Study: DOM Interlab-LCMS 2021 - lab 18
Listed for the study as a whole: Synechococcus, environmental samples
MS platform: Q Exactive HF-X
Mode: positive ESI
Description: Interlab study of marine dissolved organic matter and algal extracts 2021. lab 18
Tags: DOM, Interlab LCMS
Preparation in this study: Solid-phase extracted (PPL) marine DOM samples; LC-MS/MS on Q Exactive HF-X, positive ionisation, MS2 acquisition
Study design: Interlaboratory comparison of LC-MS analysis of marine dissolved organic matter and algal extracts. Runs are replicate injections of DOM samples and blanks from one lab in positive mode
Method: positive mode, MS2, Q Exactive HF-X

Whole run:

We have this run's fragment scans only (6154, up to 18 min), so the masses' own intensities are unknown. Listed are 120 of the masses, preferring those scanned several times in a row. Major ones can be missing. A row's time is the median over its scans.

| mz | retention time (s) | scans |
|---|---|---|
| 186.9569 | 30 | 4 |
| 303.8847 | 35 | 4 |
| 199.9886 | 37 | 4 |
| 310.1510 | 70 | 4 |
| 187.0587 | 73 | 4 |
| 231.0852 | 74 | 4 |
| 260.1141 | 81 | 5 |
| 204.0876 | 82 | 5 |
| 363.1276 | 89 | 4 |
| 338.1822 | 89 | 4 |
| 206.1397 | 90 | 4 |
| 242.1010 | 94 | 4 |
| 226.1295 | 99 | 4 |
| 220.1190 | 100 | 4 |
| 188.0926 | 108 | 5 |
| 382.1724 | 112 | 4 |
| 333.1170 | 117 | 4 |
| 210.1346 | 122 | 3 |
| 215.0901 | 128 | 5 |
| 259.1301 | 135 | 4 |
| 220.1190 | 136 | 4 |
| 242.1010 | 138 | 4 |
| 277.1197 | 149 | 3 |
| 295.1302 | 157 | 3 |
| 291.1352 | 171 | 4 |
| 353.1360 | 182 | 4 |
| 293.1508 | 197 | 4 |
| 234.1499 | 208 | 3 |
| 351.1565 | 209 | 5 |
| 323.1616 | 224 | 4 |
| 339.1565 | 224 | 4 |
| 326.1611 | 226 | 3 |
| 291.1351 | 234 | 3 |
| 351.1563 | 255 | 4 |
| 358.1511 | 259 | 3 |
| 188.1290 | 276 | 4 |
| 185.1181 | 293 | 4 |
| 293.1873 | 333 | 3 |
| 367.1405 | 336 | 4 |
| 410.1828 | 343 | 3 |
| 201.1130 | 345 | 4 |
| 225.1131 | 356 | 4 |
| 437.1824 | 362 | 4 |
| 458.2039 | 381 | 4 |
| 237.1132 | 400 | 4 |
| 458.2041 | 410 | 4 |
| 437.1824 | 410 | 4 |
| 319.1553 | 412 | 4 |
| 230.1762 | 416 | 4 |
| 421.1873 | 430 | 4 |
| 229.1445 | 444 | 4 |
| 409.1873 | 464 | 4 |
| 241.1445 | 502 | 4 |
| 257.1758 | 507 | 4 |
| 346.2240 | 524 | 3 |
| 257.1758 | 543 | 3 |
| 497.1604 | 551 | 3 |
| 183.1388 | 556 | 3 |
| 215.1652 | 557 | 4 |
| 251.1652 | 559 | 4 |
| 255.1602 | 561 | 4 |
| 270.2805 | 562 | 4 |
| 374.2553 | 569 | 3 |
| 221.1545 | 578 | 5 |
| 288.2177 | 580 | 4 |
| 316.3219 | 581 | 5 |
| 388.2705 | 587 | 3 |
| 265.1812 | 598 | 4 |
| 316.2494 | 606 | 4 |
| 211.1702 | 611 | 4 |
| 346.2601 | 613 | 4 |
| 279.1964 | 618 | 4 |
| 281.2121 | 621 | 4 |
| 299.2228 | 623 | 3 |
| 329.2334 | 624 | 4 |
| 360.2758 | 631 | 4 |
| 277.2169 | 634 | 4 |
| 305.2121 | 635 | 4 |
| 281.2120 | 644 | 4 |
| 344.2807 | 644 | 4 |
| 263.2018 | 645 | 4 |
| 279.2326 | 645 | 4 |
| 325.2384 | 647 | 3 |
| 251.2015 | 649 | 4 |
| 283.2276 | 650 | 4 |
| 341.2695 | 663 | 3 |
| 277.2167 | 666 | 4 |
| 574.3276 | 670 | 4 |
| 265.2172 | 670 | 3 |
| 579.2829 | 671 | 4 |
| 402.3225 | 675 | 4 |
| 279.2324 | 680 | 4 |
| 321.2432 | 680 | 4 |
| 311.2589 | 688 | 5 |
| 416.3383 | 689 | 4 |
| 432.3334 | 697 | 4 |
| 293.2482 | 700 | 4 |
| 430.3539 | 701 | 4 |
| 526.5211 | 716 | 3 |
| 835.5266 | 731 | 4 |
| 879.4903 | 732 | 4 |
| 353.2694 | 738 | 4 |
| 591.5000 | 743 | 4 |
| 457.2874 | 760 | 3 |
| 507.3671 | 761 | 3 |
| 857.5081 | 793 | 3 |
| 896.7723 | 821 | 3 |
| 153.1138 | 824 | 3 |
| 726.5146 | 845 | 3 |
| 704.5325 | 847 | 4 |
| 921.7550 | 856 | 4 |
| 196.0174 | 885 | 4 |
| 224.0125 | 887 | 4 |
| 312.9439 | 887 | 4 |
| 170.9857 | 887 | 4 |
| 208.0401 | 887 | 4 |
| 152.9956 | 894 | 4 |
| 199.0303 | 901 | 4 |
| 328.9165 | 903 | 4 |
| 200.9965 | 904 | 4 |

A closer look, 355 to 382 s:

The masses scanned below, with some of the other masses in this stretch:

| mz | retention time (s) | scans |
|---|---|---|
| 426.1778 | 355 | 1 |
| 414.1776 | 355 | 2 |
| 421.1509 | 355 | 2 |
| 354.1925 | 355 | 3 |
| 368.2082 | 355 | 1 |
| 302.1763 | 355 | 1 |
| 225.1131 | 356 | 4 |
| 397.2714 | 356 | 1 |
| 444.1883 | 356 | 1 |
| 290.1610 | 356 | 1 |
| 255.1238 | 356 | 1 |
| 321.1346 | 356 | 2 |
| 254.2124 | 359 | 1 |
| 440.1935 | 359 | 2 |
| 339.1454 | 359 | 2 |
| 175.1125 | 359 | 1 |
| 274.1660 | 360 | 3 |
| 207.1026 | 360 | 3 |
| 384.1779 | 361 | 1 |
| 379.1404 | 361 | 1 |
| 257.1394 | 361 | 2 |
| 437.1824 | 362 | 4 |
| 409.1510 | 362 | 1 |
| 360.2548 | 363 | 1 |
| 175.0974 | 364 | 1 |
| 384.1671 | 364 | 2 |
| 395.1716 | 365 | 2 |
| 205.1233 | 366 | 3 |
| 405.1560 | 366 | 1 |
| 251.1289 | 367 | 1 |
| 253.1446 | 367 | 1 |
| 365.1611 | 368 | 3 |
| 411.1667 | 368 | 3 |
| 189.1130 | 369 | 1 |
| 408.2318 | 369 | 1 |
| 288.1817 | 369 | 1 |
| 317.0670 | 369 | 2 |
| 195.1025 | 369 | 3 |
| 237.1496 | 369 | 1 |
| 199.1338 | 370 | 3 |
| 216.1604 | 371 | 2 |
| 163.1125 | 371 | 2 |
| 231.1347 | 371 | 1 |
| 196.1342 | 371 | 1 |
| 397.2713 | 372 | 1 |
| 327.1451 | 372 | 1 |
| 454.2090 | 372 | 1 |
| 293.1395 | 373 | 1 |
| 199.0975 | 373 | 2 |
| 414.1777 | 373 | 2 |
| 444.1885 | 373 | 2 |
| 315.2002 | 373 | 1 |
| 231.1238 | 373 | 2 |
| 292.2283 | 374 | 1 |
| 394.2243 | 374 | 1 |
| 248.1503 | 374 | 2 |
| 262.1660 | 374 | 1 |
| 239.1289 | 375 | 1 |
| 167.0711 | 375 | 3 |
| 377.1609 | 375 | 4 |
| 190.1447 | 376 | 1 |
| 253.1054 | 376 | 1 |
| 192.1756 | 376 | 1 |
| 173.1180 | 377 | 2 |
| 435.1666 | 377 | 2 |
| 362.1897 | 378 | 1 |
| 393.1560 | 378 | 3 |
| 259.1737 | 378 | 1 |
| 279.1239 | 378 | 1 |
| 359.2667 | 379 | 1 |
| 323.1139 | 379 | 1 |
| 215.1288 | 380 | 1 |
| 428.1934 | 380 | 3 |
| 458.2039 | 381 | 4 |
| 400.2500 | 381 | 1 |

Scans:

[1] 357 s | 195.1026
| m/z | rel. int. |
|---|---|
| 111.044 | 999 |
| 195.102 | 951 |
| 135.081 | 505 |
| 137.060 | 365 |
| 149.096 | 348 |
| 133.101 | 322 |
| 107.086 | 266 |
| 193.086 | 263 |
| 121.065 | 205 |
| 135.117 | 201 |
The ion is C11H15O3+.
Annotated peaks:
  107.086: C8H11+ (loss of C3H4O3)
  111.044: C6H7O2+ (loss of C5H8O)
  121.065: C8H9O+ (loss of C3H6O2)
  133.101: C10H13+ (loss of CH2O3)
  135.081: C9H11O+ (loss of C2H4O2)
  137.060: C8H9O2+ (loss of C3H6O)
  149.096: C10H13O+ (loss of CH2O2)
  195.102: C11H15O3+ (precursor)

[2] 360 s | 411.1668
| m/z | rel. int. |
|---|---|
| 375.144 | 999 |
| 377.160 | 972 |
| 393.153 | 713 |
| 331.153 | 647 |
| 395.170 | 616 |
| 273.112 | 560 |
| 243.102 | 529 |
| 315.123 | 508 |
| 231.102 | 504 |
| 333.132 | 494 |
Likely formula C20H26O9 ([M+H]+, ion C20H27O9+).
Annotated peaks:
  231.102: C14H15O3+ (loss of C6H12O6)
  243.102: C15H15O3+ (loss of C5H12O6)
  273.112: C16H17O4+ (loss of C4H10O5)
  315.123: C18H19O5+
  331.153: C19H23O5+ (loss of CH4O4)
  333.132: C18H21O6+ (loss of C2H6O3)
  375.144: C20H23O7+ (loss of 2 H2O)

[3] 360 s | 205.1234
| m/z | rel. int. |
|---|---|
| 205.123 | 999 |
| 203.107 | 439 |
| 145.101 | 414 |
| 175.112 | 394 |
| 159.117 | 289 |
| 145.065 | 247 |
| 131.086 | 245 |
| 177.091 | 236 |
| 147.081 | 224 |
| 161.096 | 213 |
The ion is C13H17O2+.
Annotated peaks:
  131.086: C10H11+ (loss of C3H6O2)
  145.065: C10H9O+ (loss of C3H8O)
  145.101: C11H13+ (loss of C2H4O2)
  147.081: C10H11O+ (loss of C3H6O)
  159.117: C12H15+ (loss of CH2O2)
  161.096: C11H13O+ (loss of C2H4O)
  175.112: C12H15O+ (loss of CH2O)
  177.091: C11H13O2+ (loss of C2H4)
  205.123: C13H17O2+ (precursor)

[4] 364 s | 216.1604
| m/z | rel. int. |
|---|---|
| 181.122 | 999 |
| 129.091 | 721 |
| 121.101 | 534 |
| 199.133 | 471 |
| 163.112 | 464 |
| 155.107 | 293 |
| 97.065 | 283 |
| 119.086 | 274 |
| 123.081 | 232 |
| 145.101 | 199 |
Likely formula C11H18O3 ([M+NH4]+, ion C11H22NO3+).
Annotated peaks:
  97.065: C6H9O+ (loss of C5H13NO2)
  119.086: C9H11+
  123.081: C8H11O+
  129.091: C7H13O2+ (loss of C4H9NO)
  145.101: C11H13+
  155.107: C9H15O2+ (loss of C2H7NO)
  163.112: C11H15O+ (loss of 2 H2O + NH3)
  181.122: C11H17O2+ (loss of H2O + NH3)
  199.133: C11H19O3+ (loss of NH3)

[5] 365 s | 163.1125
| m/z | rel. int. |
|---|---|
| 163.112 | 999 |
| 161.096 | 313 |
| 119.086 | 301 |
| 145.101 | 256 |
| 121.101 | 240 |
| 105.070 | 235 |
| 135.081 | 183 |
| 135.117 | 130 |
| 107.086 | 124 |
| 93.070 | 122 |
The ion is C11H15O+.
Annotated peaks:
  93.070: C7H9+ (loss of C4H6O)
  105.070: C8H9+ (loss of C3H6O)
  107.086: C8H11+ (loss of C3H4O)
  119.086: C9H11+ (loss of C2H4O)
  135.081: C9H11O+ (loss of C2H4)
  135.117: C10H15+ (loss of CO)
  145.101: C11H13+ (loss of H2O)
  163.112: C11H15O+ (precursor)

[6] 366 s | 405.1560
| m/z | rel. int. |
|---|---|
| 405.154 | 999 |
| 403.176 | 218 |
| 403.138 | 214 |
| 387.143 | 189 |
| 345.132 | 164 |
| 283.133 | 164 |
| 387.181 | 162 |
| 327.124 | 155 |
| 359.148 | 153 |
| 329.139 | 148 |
Likely formula C21H24O8 ([M+H]+, ion C21H25O8+).
Annotated peaks:
  283.133: C18H19O3+ (loss of C3H6O5)
  327.124: C19H19O5+ (loss of C2H6O3)
  329.139: C19H21O5+ (loss of C2H4O3)
  359.148: C20H23O6+ (loss of CH2O2)
  387.143: C21H23O7+ (loss of H2O)
  405.154: C21H25O8+ (precursor)

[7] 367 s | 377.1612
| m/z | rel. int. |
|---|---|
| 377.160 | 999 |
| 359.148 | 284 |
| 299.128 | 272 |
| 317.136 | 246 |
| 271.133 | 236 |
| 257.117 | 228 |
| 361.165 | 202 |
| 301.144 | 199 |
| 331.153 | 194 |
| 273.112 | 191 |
Likely formula C20H24O7 ([M+H]+, ion C20H25O7+).
Annotated peaks:
  257.117: C16H17O3+ (loss of C4H8O4)
  271.133: C17H19O3+ (loss of C3H6O4)
  273.112: C16H17O4+ (loss of C4H8O3)
  299.128: C18H19O4+ (loss of C2H6O3)
  301.144: C18H21O4+ (loss of C2H4O3)
  331.153: C19H23O5+ (loss of CH2O2)
  359.148: C20H23O6+ (loss of H2O)
  377.160: C20H25O7+ (precursor)

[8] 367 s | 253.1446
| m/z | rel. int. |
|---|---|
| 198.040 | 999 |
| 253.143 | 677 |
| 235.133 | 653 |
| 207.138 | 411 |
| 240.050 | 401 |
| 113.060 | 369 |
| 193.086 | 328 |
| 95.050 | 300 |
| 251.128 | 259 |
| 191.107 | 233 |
Likely formula C14H20O4 ([M+H]+, ion C14H21O4+).
Annotated peaks:
  95.050: C6H7O+ (loss of C8H14O3)
  113.060: C6H9O2+ (loss of C8H12O2)
  191.107: C12H15O2+ (loss of C2H6O2)
  193.086: C11H13O3+ (loss of C3H8O)
  207.138: C13H19O2+ (loss of CH2O2)
  235.133: C14H19O3+ (loss of H2O)
  253.143: C14H21O4+ (precursor)

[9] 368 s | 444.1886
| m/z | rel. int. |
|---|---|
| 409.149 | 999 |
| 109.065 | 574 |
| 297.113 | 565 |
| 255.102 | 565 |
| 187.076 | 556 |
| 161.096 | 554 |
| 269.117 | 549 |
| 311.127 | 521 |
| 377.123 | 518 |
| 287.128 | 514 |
Ion formula probably C20H30NO10+. Another ion of the same compound would help confirm this.
Annotated peaks:
  109.065: C7H9O+
  161.096: C11H13O+
  187.076: C12H11O2+
  269.117: C17H17O3+
  287.128: C17H19O4+
  297.113: C18H17O4+
  311.127: C19H19O4+
  377.123: C19H21O8+
  409.149: C20H25O9+ (loss of H2O + NH3)

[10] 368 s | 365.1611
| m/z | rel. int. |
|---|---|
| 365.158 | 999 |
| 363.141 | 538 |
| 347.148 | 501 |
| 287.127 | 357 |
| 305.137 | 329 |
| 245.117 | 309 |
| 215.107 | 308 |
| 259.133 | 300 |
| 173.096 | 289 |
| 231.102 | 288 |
Likely formula C19H24O7 ([M+H]+, ion C19H25O7+).
Annotated peaks:
  173.096: C12H13O+ (loss of C7H12O6)
  215.107: C14H15O2+ (loss of C5H10O5)
  231.102: C14H15O3+ (loss of C5H10O4)
  245.117: C15H17O3+ (loss of C4H8O4)
  259.133: C16H19O3+ (loss of C3H6O4)
  287.127: C17H19O4+ (loss of C2H6O3)
  347.148: C19H23O6+ (loss of H2O)
  365.158: C19H25O7+ (precursor)

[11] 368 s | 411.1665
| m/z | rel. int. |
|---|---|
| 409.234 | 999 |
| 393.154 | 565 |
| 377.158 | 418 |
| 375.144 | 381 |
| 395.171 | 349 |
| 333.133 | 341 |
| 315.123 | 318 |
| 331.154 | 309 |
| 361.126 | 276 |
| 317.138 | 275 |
Likely formula C20H26O9 ([M+H]+, ion C20H27O9+).
Annotated peaks:
  315.123: C18H19O5+
  317.138: C18H21O5+ (loss of C2H6O4)
  331.154: C19H23O5+ (loss of CH4O4)
  333.133: C18H21O6+ (loss of C2H6O3)
  375.144: C20H23O7+ (loss of 2 H2O)
  393.154: C20H25O8+ (loss of H2O)

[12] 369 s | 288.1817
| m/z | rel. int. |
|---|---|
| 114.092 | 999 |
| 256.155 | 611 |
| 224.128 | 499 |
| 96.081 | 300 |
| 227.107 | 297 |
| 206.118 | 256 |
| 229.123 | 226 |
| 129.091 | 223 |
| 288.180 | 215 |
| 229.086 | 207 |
Likely formula C14H25NO5 ([M+H]+, ion C14H26NO5+).
Annotated peaks:
  96.081: C6H10N+ (loss of C8H16O5)
  114.092: C6H12NO+ (loss of C8H14O4)
  129.091: C7H13O2+ (loss of C7H13NO3)
  206.118: C12H16NO2+
  224.128: C12H18NO3+
  256.155: C13H22NO4+ (loss of CH4O)
  288.180: C14H26NO5+ (precursor)

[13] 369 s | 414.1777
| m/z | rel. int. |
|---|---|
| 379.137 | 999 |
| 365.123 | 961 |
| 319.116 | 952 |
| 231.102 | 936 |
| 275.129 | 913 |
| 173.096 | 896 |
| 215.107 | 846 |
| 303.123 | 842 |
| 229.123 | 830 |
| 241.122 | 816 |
Ion formula probably C19H28NO9+. This scan alone may not settle the call.
Annotated peaks:
  173.096: C12H13O+
  215.107: C14H15O2+ (loss of C5H13NO7)
  229.123: C15H17O2+ (loss of C4H11NO7)
  231.102: C14H15O3+ (loss of C5H13NO6)
  241.122: C16H17O2+
  275.129: C16H19O4+ (loss of C3H9NO5)
  303.123: C17H19O5+
  365.123: C18H21O8+
  379.137: C19H23O8+ (loss of H2O + NH3)
Structure candidates for C19H24O9 [M+NH4]+, most likely first:
  Hirsutolide, CC(=O)OCC1=C2C(=CC3(C)CCC(O)(O3)C(C)(O)CC2OC(C)=O)OC1=O: 0.23
  C=C1C(=O)OC2C3=C(C)C(OO)CC3C(C)(O)C(OC(C)=O)C(OC(C)=O)C12: 0.03
  none of these: 0.74

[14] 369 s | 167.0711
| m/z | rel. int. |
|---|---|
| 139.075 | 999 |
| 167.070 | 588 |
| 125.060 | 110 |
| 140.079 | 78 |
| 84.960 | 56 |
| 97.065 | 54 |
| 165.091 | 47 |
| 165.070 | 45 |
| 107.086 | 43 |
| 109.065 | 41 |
The ion is C9H11O3+. This scan alone may not settle the call.
Annotated peaks:
  97.065: C6H9O+ (loss of C3H2O2)
  109.065: C7H9O+ (loss of C2H2O2)
  125.060: C7H9O2+ (loss of C2H2O)
  139.075: C8H11O2+ (loss of CO)
  167.070: C9H11O3+ (precursor)

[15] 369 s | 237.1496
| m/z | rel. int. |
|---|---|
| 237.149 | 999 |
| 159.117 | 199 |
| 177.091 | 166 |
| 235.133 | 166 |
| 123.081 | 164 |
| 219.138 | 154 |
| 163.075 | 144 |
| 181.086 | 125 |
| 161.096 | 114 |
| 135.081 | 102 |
The ion is C14H21O3+.
Annotated peaks:
  123.081: C8H11O+ (loss of C6H10O2)
  135.081: C9H11O+ (loss of C5H10O2)
  159.117: C12H15+ (loss of C2H6O3)
  161.096: C11H13O+ (loss of C3H8O2)
  163.075: C10H11O2+ (loss of C4H10O)
  177.091: C11H13O2+ (loss of C3H8O)
  181.086: C10H13O3+ (loss of C4H8)
  219.138: C14H19O2+ (loss of H2O)
  237.149: C14H21O3+ (precursor)

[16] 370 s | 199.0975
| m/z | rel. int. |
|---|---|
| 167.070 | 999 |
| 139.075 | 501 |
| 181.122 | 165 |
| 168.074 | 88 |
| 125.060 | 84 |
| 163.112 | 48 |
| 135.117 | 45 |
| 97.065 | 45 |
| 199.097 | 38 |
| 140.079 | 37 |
Likely formula C10H14O4 ([M+H]+, ion C10H15O4+).
Annotated peaks:
  97.065: C6H9O+ (loss of C4H6O3)
  125.060: C7H9O2+ (loss of C3H6O2)
  139.075: C8H11O2+ (loss of C2H4O2)
  167.070: C9H11O3+ (loss of CH4O)
  199.097: C10H15O4+ (precursor)

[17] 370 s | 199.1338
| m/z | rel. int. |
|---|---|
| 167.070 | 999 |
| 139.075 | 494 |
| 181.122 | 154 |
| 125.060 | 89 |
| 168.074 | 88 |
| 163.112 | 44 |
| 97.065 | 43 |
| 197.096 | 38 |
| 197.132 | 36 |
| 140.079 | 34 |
Appears at about the same time as scan 4, and the two masses fit one molecule, C11H18O3, as [M+NH4]+ there and [M+H]+ here. The ion is then C11H19O3+.

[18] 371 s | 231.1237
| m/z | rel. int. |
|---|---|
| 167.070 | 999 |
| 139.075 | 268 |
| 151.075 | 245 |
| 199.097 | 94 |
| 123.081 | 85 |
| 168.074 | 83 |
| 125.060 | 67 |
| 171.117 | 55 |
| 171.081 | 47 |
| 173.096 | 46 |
Likely formula C11H18O5 ([M+H]+, ion C11H19O5+).
Annotated peaks:
  123.081: C8H11O+ (loss of C3H8O4)
  125.060: C7H9O2+ (loss of C4H10O3)
  139.075: C8H11O2+ (loss of C3H8O3)
  151.075: C9H11O2+
  167.070: C9H11O3+
  199.097: C10H15O4+ (loss of CH4O)

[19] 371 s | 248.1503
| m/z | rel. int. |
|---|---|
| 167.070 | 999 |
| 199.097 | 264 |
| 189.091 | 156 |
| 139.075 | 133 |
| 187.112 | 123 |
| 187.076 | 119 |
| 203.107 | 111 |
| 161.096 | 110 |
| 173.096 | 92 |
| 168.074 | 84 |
Comes out with scan 18, and together they fit one molecule, C11H18O5, as [M+H]+ there and [M+NH4]+ here. So this ion is probably C11H22NO5+.
Annotated peaks:
  139.075: C8H11O2+
  167.070: C9H11O3+
  199.097: C10H15O4+

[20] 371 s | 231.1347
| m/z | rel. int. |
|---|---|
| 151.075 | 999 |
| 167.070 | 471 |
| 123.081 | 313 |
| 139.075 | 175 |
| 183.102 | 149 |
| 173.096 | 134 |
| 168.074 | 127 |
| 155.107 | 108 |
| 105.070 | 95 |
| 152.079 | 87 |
Ion formula probably C10H19N2O4+.
Annotated peaks:
  105.070: C8H9+
  123.081: C8H11O+ (loss of C2H8N2O3)
  139.075: C8H11O2+ (loss of C2H8N2O2)
  151.075: C9H11O2+
  155.107: C9H15O2+ (loss of CH4N2O2)
  167.070: C9H11O3+

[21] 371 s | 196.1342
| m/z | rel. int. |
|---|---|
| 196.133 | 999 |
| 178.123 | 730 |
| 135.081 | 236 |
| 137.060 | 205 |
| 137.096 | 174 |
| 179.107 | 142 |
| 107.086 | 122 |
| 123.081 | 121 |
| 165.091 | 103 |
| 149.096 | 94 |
The ion is C11H18NO2+.
Annotated peaks:
  107.086: C8H11+ (loss of C3H7NO2)
  123.081: C8H11O+ (loss of C3H7NO)
  135.081: C9H11O+ (loss of C2H7NO)
  137.060: C8H9O2+ (loss of C3H9N)
  137.096: C9H13O+ (loss of C2H5NO)
  149.096: C10H13O+ (loss of CH5NO)
  165.091: C10H13O2+ (loss of CH5N)
  178.123: C11H16NO+ (loss of H2O)
  179.107: C11H15O2+ (loss of NH3)
  196.133: C11H18NO2+ (precursor)

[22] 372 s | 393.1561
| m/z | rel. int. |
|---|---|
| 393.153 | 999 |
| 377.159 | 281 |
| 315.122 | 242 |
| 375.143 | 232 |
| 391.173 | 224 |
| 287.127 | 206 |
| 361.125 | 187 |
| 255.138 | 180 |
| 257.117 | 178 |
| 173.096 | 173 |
Likely formula C20H24O8 ([M+H]+, ion C20H25O8+).
Annotated peaks:
  173.096: C12H13O+
  255.138: C17H19O2+ (loss of C3H6O6)
  257.117: C16H17O3+ (loss of C4H8O5)
  287.127: C17H19O4+ (loss of C3H6O4)
  315.122: C18H19O5+ (loss of C2H6O3)
  375.143: C20H23O7+ (loss of H2O)
  393.153: C20H25O8+ (precursor)

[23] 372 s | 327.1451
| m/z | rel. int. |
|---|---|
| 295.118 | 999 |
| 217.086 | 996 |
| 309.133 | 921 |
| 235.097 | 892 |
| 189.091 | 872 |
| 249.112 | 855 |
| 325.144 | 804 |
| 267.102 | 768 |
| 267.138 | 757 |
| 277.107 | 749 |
Likely formula C16H22O7 ([M+H]+, ion C16H23O7+).
Annotated peaks:
  189.091: C12H13O2+ (loss of C4H10O5)
  217.086: C13H13O3+
  235.097: C13H15O4+ (loss of C3H8O3)
  249.112: C14H17O4+ (loss of C2H6O3)
  277.107: C15H17O5+
  295.118: C15H19O6+ (loss of CH4O)
  309.133: C16H21O6+ (loss of H2O)
Structure candidates for C16H22O7 [M+H]+, most likely first:
  trimethyl 7-hydroxyadamantane-1,3,5-tricarboxylate, COC(=O)C12CC3(O)CC(C(=O)OC)(C1)CC(C(=O)OC)(C3)C2: 0.08
  Boletunone A, COCC1=CCC2(C)C(O)C3C(C)COC(=O)C3OC2(O)C1=O: 0.04
  none of these: 0.88

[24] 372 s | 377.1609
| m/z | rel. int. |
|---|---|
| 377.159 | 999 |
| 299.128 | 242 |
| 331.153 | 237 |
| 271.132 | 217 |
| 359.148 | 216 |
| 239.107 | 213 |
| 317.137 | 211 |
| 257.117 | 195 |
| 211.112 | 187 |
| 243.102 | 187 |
Likely formula C20H24O7 ([M+H]+, ion C20H25O7+).
Annotated peaks:
  211.112: C15H15O+ (loss of C5H10O6)
  239.107: C16H15O2+ (loss of C4H10O5)
  243.102: C15H15O3+ (loss of C5H10O4)
  257.117: C16H17O3+ (loss of C4H8O4)
  271.132: C17H19O3+ (loss of C3H6O4)
  299.128: C18H19O4+ (loss of C2H6O3)
  331.153: C19H23O5+ (loss of CH2O2)
  359.148: C20H23O6+ (loss of H2O)
  377.159: C20H25O7+ (precursor)

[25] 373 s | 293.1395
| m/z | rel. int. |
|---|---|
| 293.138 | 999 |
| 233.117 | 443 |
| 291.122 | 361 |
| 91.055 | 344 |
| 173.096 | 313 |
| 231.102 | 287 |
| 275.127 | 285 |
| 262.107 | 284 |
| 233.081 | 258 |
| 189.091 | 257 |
The ion is C16H21O5+.
Annotated peaks:
  91.055: C7H7+
  173.096: C12H13O+ (loss of C4H8O4)
  189.091: C12H13O2+ (loss of C4H8O3)
  231.102: C14H15O3+ (loss of C2H6O2)
  233.081: C13H13O4+ (loss of C3H8O)
  233.117: C14H17O3+ (loss of C2H4O2)
  275.127: C16H19O4+ (loss of H2O)
  293.138: C16H21O5+ (precursor)

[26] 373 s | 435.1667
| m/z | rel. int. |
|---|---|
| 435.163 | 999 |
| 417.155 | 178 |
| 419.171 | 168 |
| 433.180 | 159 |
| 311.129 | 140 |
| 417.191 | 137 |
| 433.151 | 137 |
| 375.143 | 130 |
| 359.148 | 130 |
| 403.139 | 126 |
Likely formula C22H26O9 ([M+H]+, ion C22H27O9+).
Annotated peaks:
  311.129: C19H19O4+ (loss of C3H8O5)
  359.148: C20H23O6+ (loss of C2H4O3)
  375.143: C20H23O7+ (loss of C2H4O2)
  403.139: C21H23O8+ (loss of CH4O)
  417.155: C22H25O8+ (loss of H2O)
  435.163: C22H27O9+ (precursor)

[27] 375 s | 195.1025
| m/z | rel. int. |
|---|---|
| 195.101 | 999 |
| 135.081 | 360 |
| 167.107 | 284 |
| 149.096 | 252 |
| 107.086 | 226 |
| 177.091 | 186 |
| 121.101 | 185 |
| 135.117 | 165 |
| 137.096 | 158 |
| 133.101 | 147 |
The ion is C11H15O3+.
Annotated peaks:
  107.086: C8H11+ (loss of C3H4O3)
  133.101: C10H13+ (loss of CH2O3)
  135.081: C9H11O+ (loss of C2H4O2)
  137.096: C9H13O+ (loss of C2H2O2)
  149.096: C10H13O+ (loss of CH2O2)
  167.107: C10H15O2+ (loss of CO)
  177.091: C11H13O2+ (loss of H2O)
  195.101: C11H15O3+ (precursor)

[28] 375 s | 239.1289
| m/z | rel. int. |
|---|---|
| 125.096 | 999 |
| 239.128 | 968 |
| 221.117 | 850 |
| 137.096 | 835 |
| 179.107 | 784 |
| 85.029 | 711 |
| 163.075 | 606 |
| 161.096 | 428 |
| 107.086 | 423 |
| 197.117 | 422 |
Likely formula C13H18O4 ([M+H]+, ion C13H19O4+).
Annotated peaks:
  85.029: C4H5O2+ (loss of C9H14O2)
  107.086: C8H11+ (loss of C5H8O4)
  125.096: C8H13O+ (loss of C5H6O3)
  137.096: C9H13O+ (loss of C4H6O3)
  161.096: C11H13O+ (loss of C2H6O3)
  163.075: C10H11O2+ (loss of C3H8O2)
  179.107: C11H15O2+ (loss of C2H4O2)
  197.117: C11H17O3+ (loss of C2H2O)
  221.117: C13H17O3+ (loss of H2O)
  239.128: C13H19O4+ (precursor)

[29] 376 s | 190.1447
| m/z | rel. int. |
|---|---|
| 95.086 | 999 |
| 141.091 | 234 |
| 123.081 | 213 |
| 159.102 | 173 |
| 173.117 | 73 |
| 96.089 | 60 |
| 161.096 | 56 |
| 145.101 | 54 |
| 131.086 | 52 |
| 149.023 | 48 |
Likely formula C9H16O3 ([M+NH4]+, ion C9H20NO3+).
Annotated peaks:
  95.086: C7H11+
  123.081: C8H11O+
  141.091: C8H13O2+
  159.102: C8H15O3+ (loss of CH5N)
  173.117: C9H17O3+ (loss of NH3)

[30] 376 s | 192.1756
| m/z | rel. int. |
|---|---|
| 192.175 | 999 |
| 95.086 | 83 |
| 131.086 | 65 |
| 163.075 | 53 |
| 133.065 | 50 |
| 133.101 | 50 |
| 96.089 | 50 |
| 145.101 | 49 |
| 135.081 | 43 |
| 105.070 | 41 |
Ion formula probably C13H22N+.

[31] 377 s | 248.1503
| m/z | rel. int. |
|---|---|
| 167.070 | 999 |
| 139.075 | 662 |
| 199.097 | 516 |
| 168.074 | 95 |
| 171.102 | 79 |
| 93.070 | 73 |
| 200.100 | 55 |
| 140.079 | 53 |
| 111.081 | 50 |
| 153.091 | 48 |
Appears at about the same time as scan 18, and the two masses fit one molecule, C11H18O5, as [M+H]+ there and [M+NH4]+ here. That would make the ion C11H22NO5+.
Annotated peaks:
  93.070: C7H9+
  111.081: C7H11O+ (loss of C4H11NO4)
  139.075: C8H11O2+
  153.091: C9H13O2+
  167.070: C9H11O3+
  171.102: C9H15O3+ (loss of C2H7NO2)
  199.097: C10H15O4+

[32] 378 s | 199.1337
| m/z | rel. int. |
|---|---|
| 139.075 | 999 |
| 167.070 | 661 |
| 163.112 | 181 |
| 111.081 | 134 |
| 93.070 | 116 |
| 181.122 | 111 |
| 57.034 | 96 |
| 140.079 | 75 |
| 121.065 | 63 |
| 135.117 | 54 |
This mass peaks at the same time as that of scan 4, and together they fit one molecule, C11H18O3, as [M+NH4]+ there and [M+H]+ here. That would make the ion C11H19O3+.
Annotated peaks:
  57.034: C3H5O+ (loss of C8H14O2)
  93.070: C7H9+ (loss of C4H10O3)
  111.081: C7H11O+ (loss of C4H8O2)
  121.065: C8H9O+
  135.117: C10H15+ (loss of CH2O2 + H2O)
  139.075: C8H11O2+ (loss of C3H8O)
  163.112: C11H15O+ (loss of 2 H2O)
  181.122: C11H17O2+ (loss of H2O)

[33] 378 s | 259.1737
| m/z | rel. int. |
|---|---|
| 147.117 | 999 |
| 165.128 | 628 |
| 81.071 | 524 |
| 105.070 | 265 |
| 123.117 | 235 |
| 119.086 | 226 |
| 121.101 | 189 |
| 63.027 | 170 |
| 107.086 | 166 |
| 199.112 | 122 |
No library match. Ranked ion formulas (unconfirmed): C14H27O2S+, score 0.46. Fragments with one fitting formula: 123.117 C9H15+, 81.071 C6H9+.

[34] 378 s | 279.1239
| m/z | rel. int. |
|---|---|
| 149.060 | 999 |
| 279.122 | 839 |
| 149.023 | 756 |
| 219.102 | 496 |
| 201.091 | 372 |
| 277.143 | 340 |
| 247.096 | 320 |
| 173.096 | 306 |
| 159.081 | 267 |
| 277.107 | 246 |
The ion is C15H19O5+.
Annotated peaks:
  149.023: C8H5O3+ (loss of C7H14O2)
  149.060: C9H9O2+ (loss of C6H10O3)
  159.081: C11H11O+ (loss of C4H8O4)
  173.096: C12H13O+ (loss of C3H6O4)
  201.091: C13H13O2+ (loss of C2H6O3)
  219.102: C13H15O3+ (loss of C2H4O2)
  247.096: C14H15O4+ (loss of CH4O)
  279.122: C15H19O5+ (precursor)

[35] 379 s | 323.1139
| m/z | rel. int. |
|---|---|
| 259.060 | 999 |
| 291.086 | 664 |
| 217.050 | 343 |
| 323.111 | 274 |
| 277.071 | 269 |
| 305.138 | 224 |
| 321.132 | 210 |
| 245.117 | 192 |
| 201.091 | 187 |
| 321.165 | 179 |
Likely formula C16H18O7 ([M+H]+, ion C16H19O7+).
Annotated peaks:
  201.091: C13H13O2+ (loss of C3H6O5)
  217.050: C12H9O4+ (loss of C4H10O3)
  245.117: C15H17O3+ (loss of CH2O4)
  259.060: C14H11O5+
  277.071: C14H13O6+ (loss of C2H6O)
  291.086: C15H15O6+ (loss of CH4O)
  323.111: C16H19O7+ (precursor)

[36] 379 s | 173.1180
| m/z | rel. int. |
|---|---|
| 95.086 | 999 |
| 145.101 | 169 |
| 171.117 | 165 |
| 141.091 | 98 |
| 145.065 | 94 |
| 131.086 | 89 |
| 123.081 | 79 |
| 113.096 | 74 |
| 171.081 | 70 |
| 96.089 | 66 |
Appears at about the same time as scan 29, and the two masses fit one molecule, C9H16O3, as [M+NH4]+ there and [M+H]+ here. The ion is then C9H17O3+.
Annotated peaks:
  95.086: C7H11+ (loss of C2H6O3)
  113.096: C7H13O+ (loss of C2H4O2)
  123.081: C8H11O+
  141.091: C8H13O2+ (loss of CH4O)

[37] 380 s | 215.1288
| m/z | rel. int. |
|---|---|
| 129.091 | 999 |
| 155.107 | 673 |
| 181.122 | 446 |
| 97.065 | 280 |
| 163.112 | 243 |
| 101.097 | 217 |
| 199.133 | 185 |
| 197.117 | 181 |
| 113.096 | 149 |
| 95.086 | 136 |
The ion is C11H19O4+.
Annotated peaks:
  95.086: C7H11+ (loss of C4H8O4)
  97.065: C6H9O+ (loss of C5H10O3)
  101.097: C6H13O+ (loss of C5H6O3)
  113.096: C7H13O+ (loss of C4H6O3)
  129.091: C7H13O2+ (loss of C4H6O2)
  155.107: C9H15O2+ (loss of C2H4O2)
  197.117: C11H17O3+ (loss of H2O)

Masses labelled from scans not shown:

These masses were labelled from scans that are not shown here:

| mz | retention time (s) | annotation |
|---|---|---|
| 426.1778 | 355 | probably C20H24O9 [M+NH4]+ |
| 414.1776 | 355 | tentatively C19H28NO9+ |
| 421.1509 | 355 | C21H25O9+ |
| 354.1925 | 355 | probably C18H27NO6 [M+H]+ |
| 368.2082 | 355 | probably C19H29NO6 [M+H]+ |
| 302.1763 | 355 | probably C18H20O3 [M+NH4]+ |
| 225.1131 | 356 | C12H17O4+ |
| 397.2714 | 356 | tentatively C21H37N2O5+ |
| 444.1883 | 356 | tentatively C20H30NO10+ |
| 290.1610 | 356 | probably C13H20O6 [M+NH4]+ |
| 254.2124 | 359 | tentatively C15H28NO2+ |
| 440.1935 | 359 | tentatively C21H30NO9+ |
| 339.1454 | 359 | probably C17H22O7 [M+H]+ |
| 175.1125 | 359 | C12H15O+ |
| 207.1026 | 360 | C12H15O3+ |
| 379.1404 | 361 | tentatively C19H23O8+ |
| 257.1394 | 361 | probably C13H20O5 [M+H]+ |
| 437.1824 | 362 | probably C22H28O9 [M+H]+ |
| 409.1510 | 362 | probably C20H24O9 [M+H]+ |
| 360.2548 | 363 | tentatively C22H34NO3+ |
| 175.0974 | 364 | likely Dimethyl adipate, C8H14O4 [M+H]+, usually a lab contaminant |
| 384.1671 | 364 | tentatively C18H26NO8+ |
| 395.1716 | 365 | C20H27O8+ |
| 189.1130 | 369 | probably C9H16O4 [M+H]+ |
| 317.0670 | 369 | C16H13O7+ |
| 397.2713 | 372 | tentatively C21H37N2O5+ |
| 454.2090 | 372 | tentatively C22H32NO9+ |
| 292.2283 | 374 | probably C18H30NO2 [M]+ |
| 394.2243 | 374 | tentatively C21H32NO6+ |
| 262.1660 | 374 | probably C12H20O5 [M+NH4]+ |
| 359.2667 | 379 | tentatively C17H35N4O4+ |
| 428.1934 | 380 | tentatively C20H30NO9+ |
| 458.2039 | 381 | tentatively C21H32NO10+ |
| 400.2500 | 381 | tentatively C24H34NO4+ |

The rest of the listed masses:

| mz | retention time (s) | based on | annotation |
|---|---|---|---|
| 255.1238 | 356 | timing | probably [M+H-H2O]+ of the molecule that gives 290.1610 (C13H20O6) |
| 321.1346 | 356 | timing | probably [M+H-H2O]+ of the molecule that gives 339.1454 (C17H22O7) |
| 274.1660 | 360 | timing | probably [M+NH4]+ of the molecule that gives 257.1394 (C13H20O5) |
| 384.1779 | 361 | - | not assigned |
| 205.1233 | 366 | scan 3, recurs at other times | C13H17O2+ (perhaps background, or a peak's tail) |
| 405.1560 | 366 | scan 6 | probably C21H24O8 [M+H]+ |
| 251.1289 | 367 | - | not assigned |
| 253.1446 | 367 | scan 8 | probably C14H20O4 [M+H]+ |
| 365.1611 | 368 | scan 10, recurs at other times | probably C19H24O7 [M+H]+ (perhaps background, or a peak's tail) |
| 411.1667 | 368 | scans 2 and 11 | probably C20H26O9 [M+H]+ |
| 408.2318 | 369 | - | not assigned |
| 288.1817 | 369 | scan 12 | probably C14H25NO5 [M+H]+ |
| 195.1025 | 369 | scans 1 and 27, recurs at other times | C11H15O3+ (perhaps background, or a peak's tail) |
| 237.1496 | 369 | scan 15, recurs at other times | C14H21O3+ (perhaps background, or a peak's tail) |
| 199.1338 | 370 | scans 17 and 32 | probably C11H18O3 [M+H]+ (the spectrum may be mixed) |
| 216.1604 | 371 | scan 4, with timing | probably [M+NH4]+ of the molecule that gives 199.1338 (C11H18O3) |
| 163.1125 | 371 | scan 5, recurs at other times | C11H15O+ (perhaps background, or a peak's tail) |
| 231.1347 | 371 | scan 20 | tentatively C10H19N2O4+ |
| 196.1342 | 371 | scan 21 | C11H18NO2+ |
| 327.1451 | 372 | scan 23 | probably C16H22O7 [M+H]+ |
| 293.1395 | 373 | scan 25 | C16H21O5+ |
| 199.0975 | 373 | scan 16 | probably C10H14O4 [M+H]+ |
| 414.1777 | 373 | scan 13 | tentatively C19H28NO9+ |
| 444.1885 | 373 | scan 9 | tentatively C20H30NO10+ |
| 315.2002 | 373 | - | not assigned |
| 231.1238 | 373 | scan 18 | probably C11H18O5 [M+H]+ |
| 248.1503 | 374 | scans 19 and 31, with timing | probably [M+NH4]+ of the molecule that gives 231.1238 (C11H18O5) |
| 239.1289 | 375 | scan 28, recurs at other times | probably C13H18O4 [M+H]+ (perhaps background, or a peak's tail) |
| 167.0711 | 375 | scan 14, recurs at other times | probably C9H11O3+ (perhaps background, or a peak's tail) |
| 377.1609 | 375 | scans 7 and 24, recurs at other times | probably C20H24O7 [M+H]+ (perhaps background, or a peak's tail) |
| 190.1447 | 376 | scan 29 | probably C9H16O3 [M+NH4]+ |
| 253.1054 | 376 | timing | probably [M+Na]+ of the molecule that gives 231.1238 (C11H18O5) |
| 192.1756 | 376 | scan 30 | tentatively C13H22N+ |
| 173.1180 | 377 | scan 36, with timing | probably [M+H]+ of the molecule that gives 190.1447 (C9H16O3) |
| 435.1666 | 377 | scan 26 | probably C22H26O9 [M+H]+ |
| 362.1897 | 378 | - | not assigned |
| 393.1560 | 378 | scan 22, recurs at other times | probably C20H24O8 [M+H]+ (perhaps background, or a peak's tail) |
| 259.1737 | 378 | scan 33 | not assigned |
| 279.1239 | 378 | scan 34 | C15H19O5+ |
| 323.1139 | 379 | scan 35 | probably C16H18O7 [M+H]+ |
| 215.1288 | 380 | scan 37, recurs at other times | C11H19O4+ (perhaps background, or a peak's tail) |

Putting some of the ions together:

- At 356 s, 2 masses probably come from one molecule, C13H20O6: 290.1610 [M+NH4]+ and 255.1238 [M+H-H2O]+.
- At 359 s, 2 masses probably come from one molecule, C17H22O7: 339.1454 [M+H]+ and 321.1346 [M+H-H2O]+.
- At 361 s, 2 masses probably come from one molecule, C13H20O5: 257.1394 [M+H]+ and 274.1660 [M+NH4]+.
- At 370 s, 2 masses probably come from one molecule, C11H18O3: 199.1338 [M+H]+ and 216.1604 [M+NH4]+.
- At 373 s, 3 masses probably come from one molecule, C11H18O5: 231.1238 [M+H]+, 253.1054 [M+Na]+ and 248.1503 [M+NH4]+.
- At 376 s, 2 masses probably come from one molecule, C9H16O3: 190.1447 [M+NH4]+ and 173.1180 [M+H]+.